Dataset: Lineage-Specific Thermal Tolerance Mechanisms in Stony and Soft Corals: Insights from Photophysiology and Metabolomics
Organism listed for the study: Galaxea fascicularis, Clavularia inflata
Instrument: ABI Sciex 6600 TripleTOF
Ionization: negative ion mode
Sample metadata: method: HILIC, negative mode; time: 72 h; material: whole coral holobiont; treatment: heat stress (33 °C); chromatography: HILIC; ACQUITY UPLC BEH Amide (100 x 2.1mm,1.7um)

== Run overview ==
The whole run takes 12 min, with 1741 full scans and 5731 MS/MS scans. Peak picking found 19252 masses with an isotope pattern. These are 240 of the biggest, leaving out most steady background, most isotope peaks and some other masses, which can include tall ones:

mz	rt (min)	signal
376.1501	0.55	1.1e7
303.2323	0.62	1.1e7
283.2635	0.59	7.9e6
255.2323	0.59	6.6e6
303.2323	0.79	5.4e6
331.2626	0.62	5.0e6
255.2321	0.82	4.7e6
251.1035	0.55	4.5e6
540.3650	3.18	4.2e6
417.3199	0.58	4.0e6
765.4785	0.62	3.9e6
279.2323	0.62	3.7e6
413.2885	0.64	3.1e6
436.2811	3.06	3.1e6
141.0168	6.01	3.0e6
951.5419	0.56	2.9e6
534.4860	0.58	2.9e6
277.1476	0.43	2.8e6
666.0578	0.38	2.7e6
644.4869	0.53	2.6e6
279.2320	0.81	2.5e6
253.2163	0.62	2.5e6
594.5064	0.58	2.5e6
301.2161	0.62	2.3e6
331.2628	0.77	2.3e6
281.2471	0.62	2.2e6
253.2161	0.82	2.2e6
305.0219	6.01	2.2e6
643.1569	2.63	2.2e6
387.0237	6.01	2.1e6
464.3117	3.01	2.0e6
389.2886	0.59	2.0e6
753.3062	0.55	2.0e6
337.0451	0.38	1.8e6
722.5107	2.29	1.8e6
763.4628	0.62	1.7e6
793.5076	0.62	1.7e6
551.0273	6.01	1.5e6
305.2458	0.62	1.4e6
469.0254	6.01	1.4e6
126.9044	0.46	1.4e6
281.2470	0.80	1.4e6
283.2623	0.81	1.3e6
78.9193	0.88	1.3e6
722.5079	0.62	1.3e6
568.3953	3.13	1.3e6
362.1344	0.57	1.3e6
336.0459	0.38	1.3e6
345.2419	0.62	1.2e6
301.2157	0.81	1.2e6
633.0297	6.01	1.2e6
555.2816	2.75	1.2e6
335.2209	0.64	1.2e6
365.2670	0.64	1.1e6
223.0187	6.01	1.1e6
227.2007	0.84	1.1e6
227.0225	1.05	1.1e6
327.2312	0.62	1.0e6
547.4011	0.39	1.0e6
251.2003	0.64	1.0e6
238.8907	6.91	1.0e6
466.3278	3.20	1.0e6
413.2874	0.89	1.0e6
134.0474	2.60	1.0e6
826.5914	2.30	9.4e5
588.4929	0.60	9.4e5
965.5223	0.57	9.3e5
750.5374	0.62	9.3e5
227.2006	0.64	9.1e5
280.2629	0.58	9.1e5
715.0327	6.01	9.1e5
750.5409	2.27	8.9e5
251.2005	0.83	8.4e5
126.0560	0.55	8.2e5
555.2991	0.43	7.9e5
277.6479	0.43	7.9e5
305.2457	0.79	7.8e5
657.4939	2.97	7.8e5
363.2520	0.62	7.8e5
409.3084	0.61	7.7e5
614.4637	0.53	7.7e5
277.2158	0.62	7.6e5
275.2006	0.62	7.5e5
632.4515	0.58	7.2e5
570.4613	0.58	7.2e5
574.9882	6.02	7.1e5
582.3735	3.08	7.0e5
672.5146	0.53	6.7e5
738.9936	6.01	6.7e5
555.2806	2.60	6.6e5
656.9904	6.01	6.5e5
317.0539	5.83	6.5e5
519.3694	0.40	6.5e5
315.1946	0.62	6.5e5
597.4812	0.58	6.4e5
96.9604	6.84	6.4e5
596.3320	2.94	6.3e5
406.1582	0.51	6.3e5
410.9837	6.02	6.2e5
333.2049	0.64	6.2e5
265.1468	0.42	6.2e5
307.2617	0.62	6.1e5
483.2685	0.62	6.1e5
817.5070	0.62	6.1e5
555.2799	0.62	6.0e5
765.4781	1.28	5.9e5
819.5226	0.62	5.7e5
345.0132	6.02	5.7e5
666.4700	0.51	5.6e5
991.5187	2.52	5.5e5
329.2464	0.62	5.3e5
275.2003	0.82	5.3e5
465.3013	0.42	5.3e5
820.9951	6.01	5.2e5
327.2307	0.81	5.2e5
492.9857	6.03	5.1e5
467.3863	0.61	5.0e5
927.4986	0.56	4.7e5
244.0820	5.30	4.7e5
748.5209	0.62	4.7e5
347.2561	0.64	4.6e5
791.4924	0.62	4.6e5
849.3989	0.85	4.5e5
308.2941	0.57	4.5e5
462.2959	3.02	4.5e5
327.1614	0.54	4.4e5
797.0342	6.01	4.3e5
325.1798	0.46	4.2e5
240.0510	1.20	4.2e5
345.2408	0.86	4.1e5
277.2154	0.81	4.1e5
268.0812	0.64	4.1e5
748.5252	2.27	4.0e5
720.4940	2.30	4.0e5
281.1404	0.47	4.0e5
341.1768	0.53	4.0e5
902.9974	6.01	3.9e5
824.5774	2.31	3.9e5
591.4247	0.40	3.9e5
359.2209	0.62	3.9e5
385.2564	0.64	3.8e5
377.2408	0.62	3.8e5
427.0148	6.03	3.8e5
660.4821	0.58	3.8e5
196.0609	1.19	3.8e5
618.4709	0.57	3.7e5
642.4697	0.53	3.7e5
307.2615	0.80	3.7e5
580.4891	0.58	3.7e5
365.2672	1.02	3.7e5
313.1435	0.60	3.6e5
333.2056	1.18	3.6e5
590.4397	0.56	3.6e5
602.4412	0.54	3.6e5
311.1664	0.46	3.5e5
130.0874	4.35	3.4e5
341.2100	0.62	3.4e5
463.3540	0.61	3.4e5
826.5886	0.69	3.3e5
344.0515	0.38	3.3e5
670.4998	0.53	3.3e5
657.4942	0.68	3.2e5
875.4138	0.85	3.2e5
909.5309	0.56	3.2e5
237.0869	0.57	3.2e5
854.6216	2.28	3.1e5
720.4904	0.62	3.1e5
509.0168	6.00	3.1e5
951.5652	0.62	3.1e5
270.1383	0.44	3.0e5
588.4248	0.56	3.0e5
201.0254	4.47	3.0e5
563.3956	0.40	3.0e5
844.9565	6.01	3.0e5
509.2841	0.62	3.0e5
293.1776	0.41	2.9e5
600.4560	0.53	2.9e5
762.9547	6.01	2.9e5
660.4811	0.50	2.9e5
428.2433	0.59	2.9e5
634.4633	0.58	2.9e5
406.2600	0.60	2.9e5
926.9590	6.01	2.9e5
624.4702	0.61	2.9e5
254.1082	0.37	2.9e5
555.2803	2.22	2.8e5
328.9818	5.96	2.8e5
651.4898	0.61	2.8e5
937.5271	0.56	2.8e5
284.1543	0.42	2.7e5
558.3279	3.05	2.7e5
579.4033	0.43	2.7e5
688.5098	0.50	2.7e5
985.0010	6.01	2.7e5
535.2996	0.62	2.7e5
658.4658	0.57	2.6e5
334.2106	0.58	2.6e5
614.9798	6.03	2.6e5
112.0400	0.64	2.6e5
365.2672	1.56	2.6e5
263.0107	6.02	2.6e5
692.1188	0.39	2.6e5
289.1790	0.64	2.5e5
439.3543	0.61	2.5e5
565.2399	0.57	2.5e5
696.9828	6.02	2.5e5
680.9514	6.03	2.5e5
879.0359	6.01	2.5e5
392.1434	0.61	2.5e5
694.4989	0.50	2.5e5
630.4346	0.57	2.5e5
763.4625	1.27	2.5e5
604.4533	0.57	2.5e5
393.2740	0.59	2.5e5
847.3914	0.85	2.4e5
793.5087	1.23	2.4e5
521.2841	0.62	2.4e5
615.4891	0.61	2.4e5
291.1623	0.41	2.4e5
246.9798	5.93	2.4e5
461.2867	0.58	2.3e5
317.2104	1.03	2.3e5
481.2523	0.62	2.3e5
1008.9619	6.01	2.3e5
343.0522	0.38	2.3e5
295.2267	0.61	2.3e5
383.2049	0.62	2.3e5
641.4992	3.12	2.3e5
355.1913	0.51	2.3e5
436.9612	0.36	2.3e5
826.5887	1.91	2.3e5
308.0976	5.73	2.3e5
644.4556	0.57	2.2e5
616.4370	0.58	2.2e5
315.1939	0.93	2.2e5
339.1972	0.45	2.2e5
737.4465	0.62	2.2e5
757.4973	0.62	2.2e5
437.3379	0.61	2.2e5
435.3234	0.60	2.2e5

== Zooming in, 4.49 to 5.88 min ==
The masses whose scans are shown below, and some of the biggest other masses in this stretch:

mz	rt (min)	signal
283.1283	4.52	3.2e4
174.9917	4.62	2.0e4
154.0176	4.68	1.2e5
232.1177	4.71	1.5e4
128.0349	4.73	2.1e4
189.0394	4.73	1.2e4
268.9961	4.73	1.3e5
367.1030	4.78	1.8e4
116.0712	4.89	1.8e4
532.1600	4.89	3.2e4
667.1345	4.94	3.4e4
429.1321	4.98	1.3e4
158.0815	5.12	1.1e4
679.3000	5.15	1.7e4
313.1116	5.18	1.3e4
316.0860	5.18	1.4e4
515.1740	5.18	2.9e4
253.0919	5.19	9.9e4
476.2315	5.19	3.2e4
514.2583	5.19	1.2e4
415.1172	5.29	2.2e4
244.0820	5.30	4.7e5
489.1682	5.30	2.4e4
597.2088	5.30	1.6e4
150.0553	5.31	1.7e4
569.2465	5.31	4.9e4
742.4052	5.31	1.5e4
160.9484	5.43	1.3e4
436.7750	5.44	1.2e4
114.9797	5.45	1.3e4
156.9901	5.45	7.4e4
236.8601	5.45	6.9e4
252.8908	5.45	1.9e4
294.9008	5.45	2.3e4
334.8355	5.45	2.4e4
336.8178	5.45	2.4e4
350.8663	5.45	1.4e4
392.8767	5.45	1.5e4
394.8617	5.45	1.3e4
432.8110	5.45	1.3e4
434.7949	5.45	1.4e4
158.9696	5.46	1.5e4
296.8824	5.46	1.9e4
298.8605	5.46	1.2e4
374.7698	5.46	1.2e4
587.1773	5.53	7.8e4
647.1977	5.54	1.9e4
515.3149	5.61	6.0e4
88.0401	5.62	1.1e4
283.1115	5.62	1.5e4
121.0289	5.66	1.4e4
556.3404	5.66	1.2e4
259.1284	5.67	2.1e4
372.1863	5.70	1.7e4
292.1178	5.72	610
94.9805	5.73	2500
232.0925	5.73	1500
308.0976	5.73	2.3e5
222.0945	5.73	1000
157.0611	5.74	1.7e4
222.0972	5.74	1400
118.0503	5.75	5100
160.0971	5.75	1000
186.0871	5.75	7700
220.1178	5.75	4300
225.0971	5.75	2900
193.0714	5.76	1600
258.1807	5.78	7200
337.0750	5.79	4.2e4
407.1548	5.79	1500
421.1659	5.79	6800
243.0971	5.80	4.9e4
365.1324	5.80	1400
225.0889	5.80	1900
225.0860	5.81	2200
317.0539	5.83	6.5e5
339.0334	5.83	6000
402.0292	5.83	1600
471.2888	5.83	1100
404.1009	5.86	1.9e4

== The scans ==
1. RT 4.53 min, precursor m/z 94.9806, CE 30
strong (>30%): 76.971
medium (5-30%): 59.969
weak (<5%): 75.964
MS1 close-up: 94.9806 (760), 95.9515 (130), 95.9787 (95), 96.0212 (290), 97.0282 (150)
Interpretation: Composition CH3O3S-; not identified further. A better scan would help confirm this. Confidence 0.98.
Possible structures for CH4O3S [M-H]- (probability):
- 0.11 Methanesulfonic acid, CS(=O)(=O)O
- 0.03 hydroxymethanesulfinic acid, O=S(O)CO
- 0.03 sulfanylmethanetriol, OC(O)(O)S
- 0.83 not listed
Fragment ions:
- 76.971: CHO2S-

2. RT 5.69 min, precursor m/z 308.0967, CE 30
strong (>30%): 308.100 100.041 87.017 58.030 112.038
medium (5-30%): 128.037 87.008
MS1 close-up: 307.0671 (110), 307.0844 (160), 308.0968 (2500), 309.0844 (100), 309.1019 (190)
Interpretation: Tentatively N-acetylneuraminate, CC(=O)NC1C(O)CC(O)(C(=O)O)OC1C(O)C(O)CO (C11H19NO9, [M-H]-). Confidence 0.52. Class: Organooxygen compounds.
Possible structures for C11H19NO9 [M-H]- (probability):
- 0.52 N-acetylneuraminate, CC(=O)NC1C(O)CC(O)(C(=O)O)OC1C(O)C(O)CO
- 0.05 CC(=O)NC1C(O)CC(O)(C(=O)O)OC(C(O)CO)C1O
- 0.05 CC(=O)NC1C(O)CC(O)(C(=O)O)OC(CO)C(O)C1O
- 0.38 not listed
Fragment ions:
- 58.030: C2H4NO-
- 87.008: C3H3O3-
- 100.041: C4H6NO2-
- 308.100: C11H18NO9- (precursor)

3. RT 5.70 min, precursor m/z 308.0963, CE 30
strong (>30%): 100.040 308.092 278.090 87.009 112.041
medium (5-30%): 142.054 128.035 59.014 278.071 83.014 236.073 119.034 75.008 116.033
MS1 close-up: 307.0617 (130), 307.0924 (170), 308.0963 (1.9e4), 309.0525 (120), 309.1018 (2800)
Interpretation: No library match. No formula scored well. Precursor loses C6H12O6 to 128.035. Fragments with one fitting formula: 112.041 C5H6NO2-, 100.040 C4H6NO2-, 87.009 C3H3O3-, 83.014 C4H3O2-, 75.008 C2H3O3-, 59.014 C2H3O2-.

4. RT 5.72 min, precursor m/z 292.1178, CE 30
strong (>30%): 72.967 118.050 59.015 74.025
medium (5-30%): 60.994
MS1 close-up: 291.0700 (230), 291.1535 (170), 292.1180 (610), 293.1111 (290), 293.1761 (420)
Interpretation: Best ion formula, uncertain: C15H18NO5-. Confidence 0.52.
Fragment ions:
- 59.015: C2H3O2-
- 60.994: CHO3-
- 74.025: C2H4NO2-
- 118.050: C4H8NO3-

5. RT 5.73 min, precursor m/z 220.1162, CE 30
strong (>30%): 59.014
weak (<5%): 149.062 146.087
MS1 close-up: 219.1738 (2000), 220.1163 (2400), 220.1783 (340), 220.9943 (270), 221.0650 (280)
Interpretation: Ion C9H18NO5-, likely [M-H]- of C9H19NO5; structure open. A better scan would help confirm this. Confidence 0.79.
Fragment ions:
- 59.014: C2H3O2-

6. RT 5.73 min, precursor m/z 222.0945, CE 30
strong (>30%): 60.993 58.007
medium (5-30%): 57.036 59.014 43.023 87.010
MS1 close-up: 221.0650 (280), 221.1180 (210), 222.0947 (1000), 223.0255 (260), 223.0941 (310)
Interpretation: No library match. No formula scored well. Fragments with one fitting formula: 57.036 C3H5O-.

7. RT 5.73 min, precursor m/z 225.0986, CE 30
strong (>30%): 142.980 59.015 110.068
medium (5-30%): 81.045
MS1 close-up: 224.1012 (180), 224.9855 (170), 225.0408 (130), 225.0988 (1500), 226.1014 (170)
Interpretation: Best ion formula, uncertain: C9H13N4O3-. Some main peaks are unassigned, so the spectrum may be mixed.

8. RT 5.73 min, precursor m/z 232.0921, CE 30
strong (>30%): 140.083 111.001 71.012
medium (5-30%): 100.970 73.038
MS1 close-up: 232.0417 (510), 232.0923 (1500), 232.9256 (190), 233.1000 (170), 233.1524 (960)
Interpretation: Best ion formula, uncertain: C8H14N3O5-. A better scan would help confirm this. Confidence 0.71.
Fragment ions:
- 140.083: C6H10N3O-

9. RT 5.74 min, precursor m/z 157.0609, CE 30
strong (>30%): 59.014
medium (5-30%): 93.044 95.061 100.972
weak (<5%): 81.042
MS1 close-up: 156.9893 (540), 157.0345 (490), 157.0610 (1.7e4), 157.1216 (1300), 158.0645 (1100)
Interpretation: Composition C6H9N2O3-; not identified further. Confidence 0.90.
Possible structures for C6H10N2O3 [M-H]- (probability):
- 0.26 5-hydroxyectoine, CC1=NC(C(=O)O)C(O)CN1
- 0.09 5-hydroxyiminopiperidine-2-carboxylic acid, O=C(O)C1CCC(=NO)CN1
- 0.06 2-(3-oxopiperazin-2-yl)acetic acid, O=C(O)CC1NCCNC1=O
- 0.59 not listed
Fragment ions:
- 59.014: C2H3O2-
- 95.061: C5H7N2-

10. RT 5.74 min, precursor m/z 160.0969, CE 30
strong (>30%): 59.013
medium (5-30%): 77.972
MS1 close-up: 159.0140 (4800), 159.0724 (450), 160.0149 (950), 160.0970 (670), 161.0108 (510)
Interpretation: Tentatively Carnitine, C[N+](C)(C)CC(O)CC(=O)O or a related isomer (C7H15NO3, [M-H]-). A better scan would help confirm this. Confidence 0.61. The spectrum may be mixed.
Possible structures (probability):
- 0.44 Carnitine, C[N+](C)(C)CC(O)CC(=O)O as [M-H]-
- 0.03 7-amino-3-hydroxyheptanoic acid, NCCCCC(O)CC(=O)O as [M-H]- (in silico)
- 0.53 not listed
Fragment ions:
- 59.013: C2H3O2-

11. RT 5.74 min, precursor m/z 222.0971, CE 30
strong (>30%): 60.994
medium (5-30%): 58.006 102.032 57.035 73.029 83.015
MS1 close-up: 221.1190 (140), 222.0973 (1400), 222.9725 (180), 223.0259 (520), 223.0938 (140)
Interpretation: Best ion formula, uncertain: C8H16NO6-. Confidence 0.50.
Fragment ions:
- 57.035: C3H5O-
- 60.994: CHO3-
- 73.029: C3H5O2-
- 83.015: C4H3O2-

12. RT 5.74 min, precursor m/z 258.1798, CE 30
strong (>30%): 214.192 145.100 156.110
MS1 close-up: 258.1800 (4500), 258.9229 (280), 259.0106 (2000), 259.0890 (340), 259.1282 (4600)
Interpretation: Composition C12H24N3O3-; not identified further. A better scan would help confirm this.

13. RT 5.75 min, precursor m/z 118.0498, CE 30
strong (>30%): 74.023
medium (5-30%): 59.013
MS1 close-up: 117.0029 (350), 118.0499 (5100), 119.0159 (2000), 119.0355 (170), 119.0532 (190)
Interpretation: Ion C4H8NO3-, likely [M-H]- of C4H9NO3; structure open. Confidence 0.99. Class: Carboxylic acids and derivatives.
Possible structures for C4H9NO3 [M-H]- (probability):
- 0.45 N-hydroxy-N-(1-hydroxyethyl)acetamide, CC(=O)N(O)C(C)O
- 0.05 N,3-dihydroxybutanamide, CC(O)CC(=O)NO
- 0.05 threonine, CC(O)C(N)C(=O)O
- 0.04 N-hydroxy-N-(2-hydroxyethyl)acetamide, CC(=O)N(O)CCO
- 0.41 not listed
Fragment ions:
- 59.013: C2H3O2-
- 74.023: C2H4NO2-

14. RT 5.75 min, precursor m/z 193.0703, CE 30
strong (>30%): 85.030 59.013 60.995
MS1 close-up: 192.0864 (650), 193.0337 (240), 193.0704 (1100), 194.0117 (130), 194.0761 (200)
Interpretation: Ion C7H13O6-, likely [M-H]- of C7H14O6; structure open. Confidence 0.86.
Possible structures (probability):
- 0.10 1,2,3,5,6-pentahydroxyheptan-4-one, CC(O)C(O)C(=O)C(O)C(O)CO as [M-H]-
- 0.04 6-(hydroxymethyl)-3-methyloxane-2,3,4,5-tetrol, CC1(O)C(O)OC(CO)C(O)C1O as [M-H]-
- 0.03 2,3,5-trihydroxyhexanal, CC(O)CC(O)C(O)C=O as [M+HCOO]-
- 0.83 not listed
Fragment ions:
- 59.013: C2H3O2-
- 85.030: C4H5O2-

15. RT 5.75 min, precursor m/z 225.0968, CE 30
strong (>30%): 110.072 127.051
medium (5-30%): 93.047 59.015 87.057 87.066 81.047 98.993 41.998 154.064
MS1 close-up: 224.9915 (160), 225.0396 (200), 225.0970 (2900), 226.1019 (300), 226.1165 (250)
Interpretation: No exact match. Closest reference: N-Acetylhistidine, CC(O)=NC(Cc1cnc[nH]1)C(=O)O ([M-H]- 196.0728), shifted by +29.0265 (+CH3N). Ion C9H13N4O3-, neutral C9H14N4O3. The scaffold is a hypothesis.
Fragment ions:
- 41.998: CNO-
- 59.015: C2H3O2-
- 87.057: C3H7N2O-
- 110.072: C5H8N3-
- 127.051: C5H7N2O2-

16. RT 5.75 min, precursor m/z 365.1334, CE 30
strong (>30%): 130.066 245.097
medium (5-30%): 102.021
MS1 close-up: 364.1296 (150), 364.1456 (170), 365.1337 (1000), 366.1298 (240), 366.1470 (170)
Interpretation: Tentatively Tryptophan 2-C-mannoside, NC(Cc1c(C2OC(CO)C(O)C(O)C2O)[nH]c2ccccc12)C(=O)O (C17H22N2O7, [M-H]-). A better scan would help confirm this. Confidence 0.61.
Possible structures for C17H22N2O7 [M-H]- (probability):
- 0.61 Tryptophan 2-C-mannoside, NC(Cc1c(C2OC(CO)C(O)C(O)C2O)[nH]c2ccccc12)C(=O)O
- 0.04 O=C(O)C1Cc2c([nH]c3ccccc23)C(C(O)C(O)C(O)C(O)CO)N1
- 0.03 NC(Cc1c[nH]c2ccccc12)C(=O)C(O)C(=O)C(O)C(O)C(O)CO
- 0.32 not listed
Fragment ions:
- 130.066: C9H8N-

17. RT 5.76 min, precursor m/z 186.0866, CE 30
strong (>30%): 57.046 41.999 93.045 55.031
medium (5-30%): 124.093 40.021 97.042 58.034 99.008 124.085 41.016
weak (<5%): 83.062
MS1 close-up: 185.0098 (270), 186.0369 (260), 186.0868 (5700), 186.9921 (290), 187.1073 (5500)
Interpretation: Ion C7H12N3O3-, likely [M-H]- of C7H13N3O3; structure open. Confidence 0.78. Class: Carboxylic acids and derivatives.
Fragment ions:
- 41.999: CNO-
- 55.031: C2H3N2-
- 57.046: C2H5N2-
- 93.045: C5H5N2-
- 97.042: C4H5N2O-
- 99.008: C4H3O3-

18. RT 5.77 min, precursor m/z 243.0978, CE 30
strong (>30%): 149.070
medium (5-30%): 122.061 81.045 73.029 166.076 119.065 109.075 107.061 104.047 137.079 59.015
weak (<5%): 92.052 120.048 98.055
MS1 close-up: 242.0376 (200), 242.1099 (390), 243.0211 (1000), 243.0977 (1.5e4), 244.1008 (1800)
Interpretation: Best ion formula, uncertain: C10H15N2O5-. Confidence 0.53.
Fragment ions:
- 73.029: C3H5O2-
- 81.045: C4H5N2-
- 107.061: C6H7N2-
- 122.061: C7H8NO-

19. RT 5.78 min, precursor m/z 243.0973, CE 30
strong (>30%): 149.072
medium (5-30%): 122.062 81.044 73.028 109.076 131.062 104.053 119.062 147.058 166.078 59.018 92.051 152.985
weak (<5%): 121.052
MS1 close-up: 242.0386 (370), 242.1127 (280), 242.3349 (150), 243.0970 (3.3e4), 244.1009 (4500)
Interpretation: Best ion formula, uncertain: C10H15N2O5-. Confidence 0.53.
Fragment ions:
- 73.028: C3H5O2-
- 81.044: C4H5N2-
- 92.051: C6H6N-
- 109.076: C6H9N2-
- 119.062: C7H7N2-
- 122.062: C7H8NO-
- 131.062: C8H7N2-
- 149.072: C8H9N2O-

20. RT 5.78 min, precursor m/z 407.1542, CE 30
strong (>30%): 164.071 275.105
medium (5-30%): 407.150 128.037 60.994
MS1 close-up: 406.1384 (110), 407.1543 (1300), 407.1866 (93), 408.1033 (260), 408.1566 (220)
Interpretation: Tentatively Asn-Glu-Phe, NC(=O)CC(N)C(=O)NC(CCC(=O)O)C(=O)NC(Cc1ccccc1)C(=O)O or a related isomer (C18H24N4O7, [M-H]-). A better scan would help confirm this. Confidence 0.52.
Possible structures for C18H24N4O7 [M-H]- (probability):
- 0.34 Asn-Glu-Phe, NC(=O)CC(N)C(=O)NC(CCC(=O)O)C(=O)NC(Cc1ccccc1)C(=O)O
- 0.66 not listed
Fragment ions:
- 60.994: CHO3-
- 164.071: C9H10NO2-
- 275.105: C14H15N2O4-

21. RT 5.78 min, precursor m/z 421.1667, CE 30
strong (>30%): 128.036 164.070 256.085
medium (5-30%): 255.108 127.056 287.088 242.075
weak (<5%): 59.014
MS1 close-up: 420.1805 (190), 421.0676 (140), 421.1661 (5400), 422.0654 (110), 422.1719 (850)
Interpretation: Ion C19H25N4O7-, likely [M-H]- of C19H26N4O7; structure open. A better scan would help confirm this. Confidence 0.87.
Fragment ions:
- 59.014: C2H3O2-
- 127.056: C10H7-
- 128.036: C5H6NO3-
- 255.108: C10H15N4O4-
- 287.088: C11H15N2O7-

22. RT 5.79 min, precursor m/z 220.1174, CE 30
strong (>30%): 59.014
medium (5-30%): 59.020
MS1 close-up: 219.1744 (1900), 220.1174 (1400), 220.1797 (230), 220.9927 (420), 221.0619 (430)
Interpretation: Elutes with scan 10, and the two masses fit one molecule, C7H15NO3, as [M-H]- there and [M+CH3COO]- here. The ion is then C9H18NO5-.
Fragment ions:
- 59.014: C2H3O2-

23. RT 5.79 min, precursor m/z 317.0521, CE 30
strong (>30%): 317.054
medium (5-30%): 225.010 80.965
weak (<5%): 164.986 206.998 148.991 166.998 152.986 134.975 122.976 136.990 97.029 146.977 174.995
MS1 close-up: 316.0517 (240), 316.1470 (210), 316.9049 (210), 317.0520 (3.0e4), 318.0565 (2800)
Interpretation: Ion C9H17O10S-, likely [M-H]- of C9H18O10S; structure open.

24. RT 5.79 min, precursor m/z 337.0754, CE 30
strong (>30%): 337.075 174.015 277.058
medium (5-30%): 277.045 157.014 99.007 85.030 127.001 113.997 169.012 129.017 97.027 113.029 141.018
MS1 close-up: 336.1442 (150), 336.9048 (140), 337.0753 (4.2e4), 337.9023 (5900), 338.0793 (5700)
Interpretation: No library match. No formula scored well. Precursor loses C6H12O6 to 157.014. Fragments with one fitting formula: 85.030 C4H5O2-.

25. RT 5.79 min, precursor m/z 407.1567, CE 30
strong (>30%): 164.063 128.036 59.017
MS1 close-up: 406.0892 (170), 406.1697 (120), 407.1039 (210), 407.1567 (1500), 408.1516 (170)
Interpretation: Tentatively Asn-Glu-Phe, NC(=O)CC(N)C(=O)NC(CCC(=O)O)C(=O)NC(Cc1ccccc1)C(=O)O or a related isomer (C18H24N4O7, [M-H]-). A better scan would help confirm this. Confidence 0.52.
Possible structures for C18H24N4O7 [M-H]- (probability):
- 0.34 Asn-Glu-Phe, NC(=O)CC(N)C(=O)NC(CCC(=O)O)C(=O)NC(Cc1ccccc1)C(=O)O
- 0.66 not listed
Fragment ions:
- 128.036: C5H6NO3-

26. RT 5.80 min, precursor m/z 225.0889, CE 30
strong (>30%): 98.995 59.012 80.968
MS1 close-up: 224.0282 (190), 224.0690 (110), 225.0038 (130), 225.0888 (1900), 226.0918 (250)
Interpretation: Best ion formula, uncertain: C10H13N2O4-. Confidence 0.54.
Possible structures for C10H14N2O4 [M-H]- (probability):
- 0.15 Porphobilinogen, NCc1[nH]cc(CCC(=O)O)c1CC(=O)O
- 0.85 not listed
Fragment ions:
- 59.012: C2H3O2-

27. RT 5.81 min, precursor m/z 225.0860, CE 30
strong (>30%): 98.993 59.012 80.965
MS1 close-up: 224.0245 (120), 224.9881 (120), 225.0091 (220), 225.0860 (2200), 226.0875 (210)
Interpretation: Composition C10H13N2O4-; not identified further. A better scan would help confirm this. Some main peaks are unassigned, so the spectrum may be mixed.

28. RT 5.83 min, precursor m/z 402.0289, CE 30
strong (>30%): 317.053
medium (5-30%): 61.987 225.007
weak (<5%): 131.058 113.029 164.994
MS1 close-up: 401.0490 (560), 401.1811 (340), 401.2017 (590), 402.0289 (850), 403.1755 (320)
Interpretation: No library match. Tentative formulas, best first: C18H13ClN3O4S-, score 0.11.

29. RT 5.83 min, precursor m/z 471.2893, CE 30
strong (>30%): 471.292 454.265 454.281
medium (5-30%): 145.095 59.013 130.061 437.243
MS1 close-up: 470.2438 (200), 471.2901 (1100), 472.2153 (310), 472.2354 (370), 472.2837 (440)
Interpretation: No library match. No formula scored well. Precursor loses NH3 to 454.265. Fragments with one fitting formula: 59.013 C2H3O2-.

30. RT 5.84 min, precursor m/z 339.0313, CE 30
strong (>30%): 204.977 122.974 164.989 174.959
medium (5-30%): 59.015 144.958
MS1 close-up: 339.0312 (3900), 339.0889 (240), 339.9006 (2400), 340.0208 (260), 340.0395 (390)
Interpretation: Elutes with scan 23, and the two masses fit one molecule, C9H18O10S, as [M-H]- there and [M+Na-2H]- here. From this scan alone: Reads as inorganic or metal-containing ion. Confidence 0.80.

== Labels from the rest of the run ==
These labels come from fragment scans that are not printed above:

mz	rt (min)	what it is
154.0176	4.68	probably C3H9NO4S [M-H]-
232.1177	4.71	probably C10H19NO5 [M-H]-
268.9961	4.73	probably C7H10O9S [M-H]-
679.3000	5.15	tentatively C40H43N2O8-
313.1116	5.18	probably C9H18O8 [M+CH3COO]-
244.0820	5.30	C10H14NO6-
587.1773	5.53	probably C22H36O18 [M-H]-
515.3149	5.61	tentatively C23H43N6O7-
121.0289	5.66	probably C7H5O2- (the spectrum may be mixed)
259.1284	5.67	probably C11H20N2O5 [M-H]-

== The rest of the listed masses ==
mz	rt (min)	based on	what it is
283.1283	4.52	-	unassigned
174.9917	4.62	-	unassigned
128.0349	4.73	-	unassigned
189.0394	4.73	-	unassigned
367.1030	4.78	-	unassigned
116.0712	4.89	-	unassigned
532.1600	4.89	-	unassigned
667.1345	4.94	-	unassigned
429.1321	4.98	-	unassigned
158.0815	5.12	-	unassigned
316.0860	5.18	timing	probably [M+NO3]- of the molecule that gives 313.1116 (C9H18O8)
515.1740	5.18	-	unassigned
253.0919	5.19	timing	probably [M-H]- of the molecule that gives 313.1116 (C9H18O8)
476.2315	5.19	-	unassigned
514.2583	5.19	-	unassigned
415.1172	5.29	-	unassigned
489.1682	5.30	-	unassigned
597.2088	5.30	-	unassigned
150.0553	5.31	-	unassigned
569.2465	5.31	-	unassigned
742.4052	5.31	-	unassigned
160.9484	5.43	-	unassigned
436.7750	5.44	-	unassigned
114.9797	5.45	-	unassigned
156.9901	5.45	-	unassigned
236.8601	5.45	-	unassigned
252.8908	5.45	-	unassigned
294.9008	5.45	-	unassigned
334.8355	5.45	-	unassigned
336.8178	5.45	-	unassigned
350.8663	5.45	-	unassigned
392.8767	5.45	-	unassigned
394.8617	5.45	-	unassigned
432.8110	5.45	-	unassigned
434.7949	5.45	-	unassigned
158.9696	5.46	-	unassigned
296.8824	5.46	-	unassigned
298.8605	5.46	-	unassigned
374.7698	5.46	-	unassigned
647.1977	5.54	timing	probably [M+CH3COO]- of the molecule that gives 587.1773 (C22H36O18)
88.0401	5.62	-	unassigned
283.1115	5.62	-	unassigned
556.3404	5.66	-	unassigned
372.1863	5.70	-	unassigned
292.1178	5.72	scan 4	tentatively C15H18NO5-
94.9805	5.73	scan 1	probably CH3O3S-
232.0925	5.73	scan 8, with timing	probably [M+HCOO]- of the molecule that gives 186.0871 (C7H13N3O3)
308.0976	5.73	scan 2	tentatively N-acetylneuraminate, C11H19NO9 [M-H]-
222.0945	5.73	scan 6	unassigned
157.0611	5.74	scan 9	C6H9N2O3-
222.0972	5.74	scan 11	tentatively C8H16NO6-
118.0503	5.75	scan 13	probably C4H9NO3 [M-H]-
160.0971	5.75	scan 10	tentatively Carnitine or an isomer, C7H15NO3 [M-H]- (the spectrum may be mixed)
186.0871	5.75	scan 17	probably C7H13N3O3 [M-H]-
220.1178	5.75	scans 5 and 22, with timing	probably [M+CH3COO]- of the molecule that gives 160.0971 (tentatively Carnitine or an isomer)
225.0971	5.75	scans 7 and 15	probably C9H14N4O3 [M-H]-
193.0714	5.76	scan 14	probably C7H14O6 [M-H]-
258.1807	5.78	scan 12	probably C12H24N3O3-
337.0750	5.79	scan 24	unassigned
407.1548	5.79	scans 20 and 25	tentatively Asn-Glu-Phe or an isomer, C18H24N4O7 [M-H]-
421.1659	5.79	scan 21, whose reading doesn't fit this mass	unassigned
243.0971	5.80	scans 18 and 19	tentatively C10H15N2O5-
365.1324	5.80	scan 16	tentatively Tryptophan 2-C-mannoside, C17H22N2O7 [M-H]-
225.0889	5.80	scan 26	tentatively C10H13N2O4-
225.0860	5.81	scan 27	probably C10H13N2O4- (the spectrum may be mixed)
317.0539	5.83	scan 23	probably C9H18O10S [M-H]-
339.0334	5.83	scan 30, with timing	probably [M+Na-2H]- of the molecule that gives 317.0539 (C9H18O10S)
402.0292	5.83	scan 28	unassigned
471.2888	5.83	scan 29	unassigned
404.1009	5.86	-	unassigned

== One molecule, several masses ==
- At 5.18 min, 3 masses probably come from one molecule, C9H18O8: 313.1116 [M+CH3COO]-, 253.0919 [M-H]- and 316.0860 [M+NO3]-.
- At 5.53 min, 2 masses probably come from one molecule, C22H36O18: 587.1773 [M-H]- and 647.1977 [M+CH3COO]-.
- At 5.75 min, 2 masses probably come from one molecule, tentatively Carnitine or an isomer (C7H15NO3): 160.0971 [M-H]- and 220.1178 [M+CH3COO]-.
- At 5.75 min, 2 masses probably come from one molecule, C7H13N3O3: 186.0871 [M-H]- and 232.0925 [M+HCOO]-.
- At 5.83 min, 2 masses probably come from one molecule, C9H18O10S: 317.0539 [M-H]- and 339.0334 [M+Na-2H]-.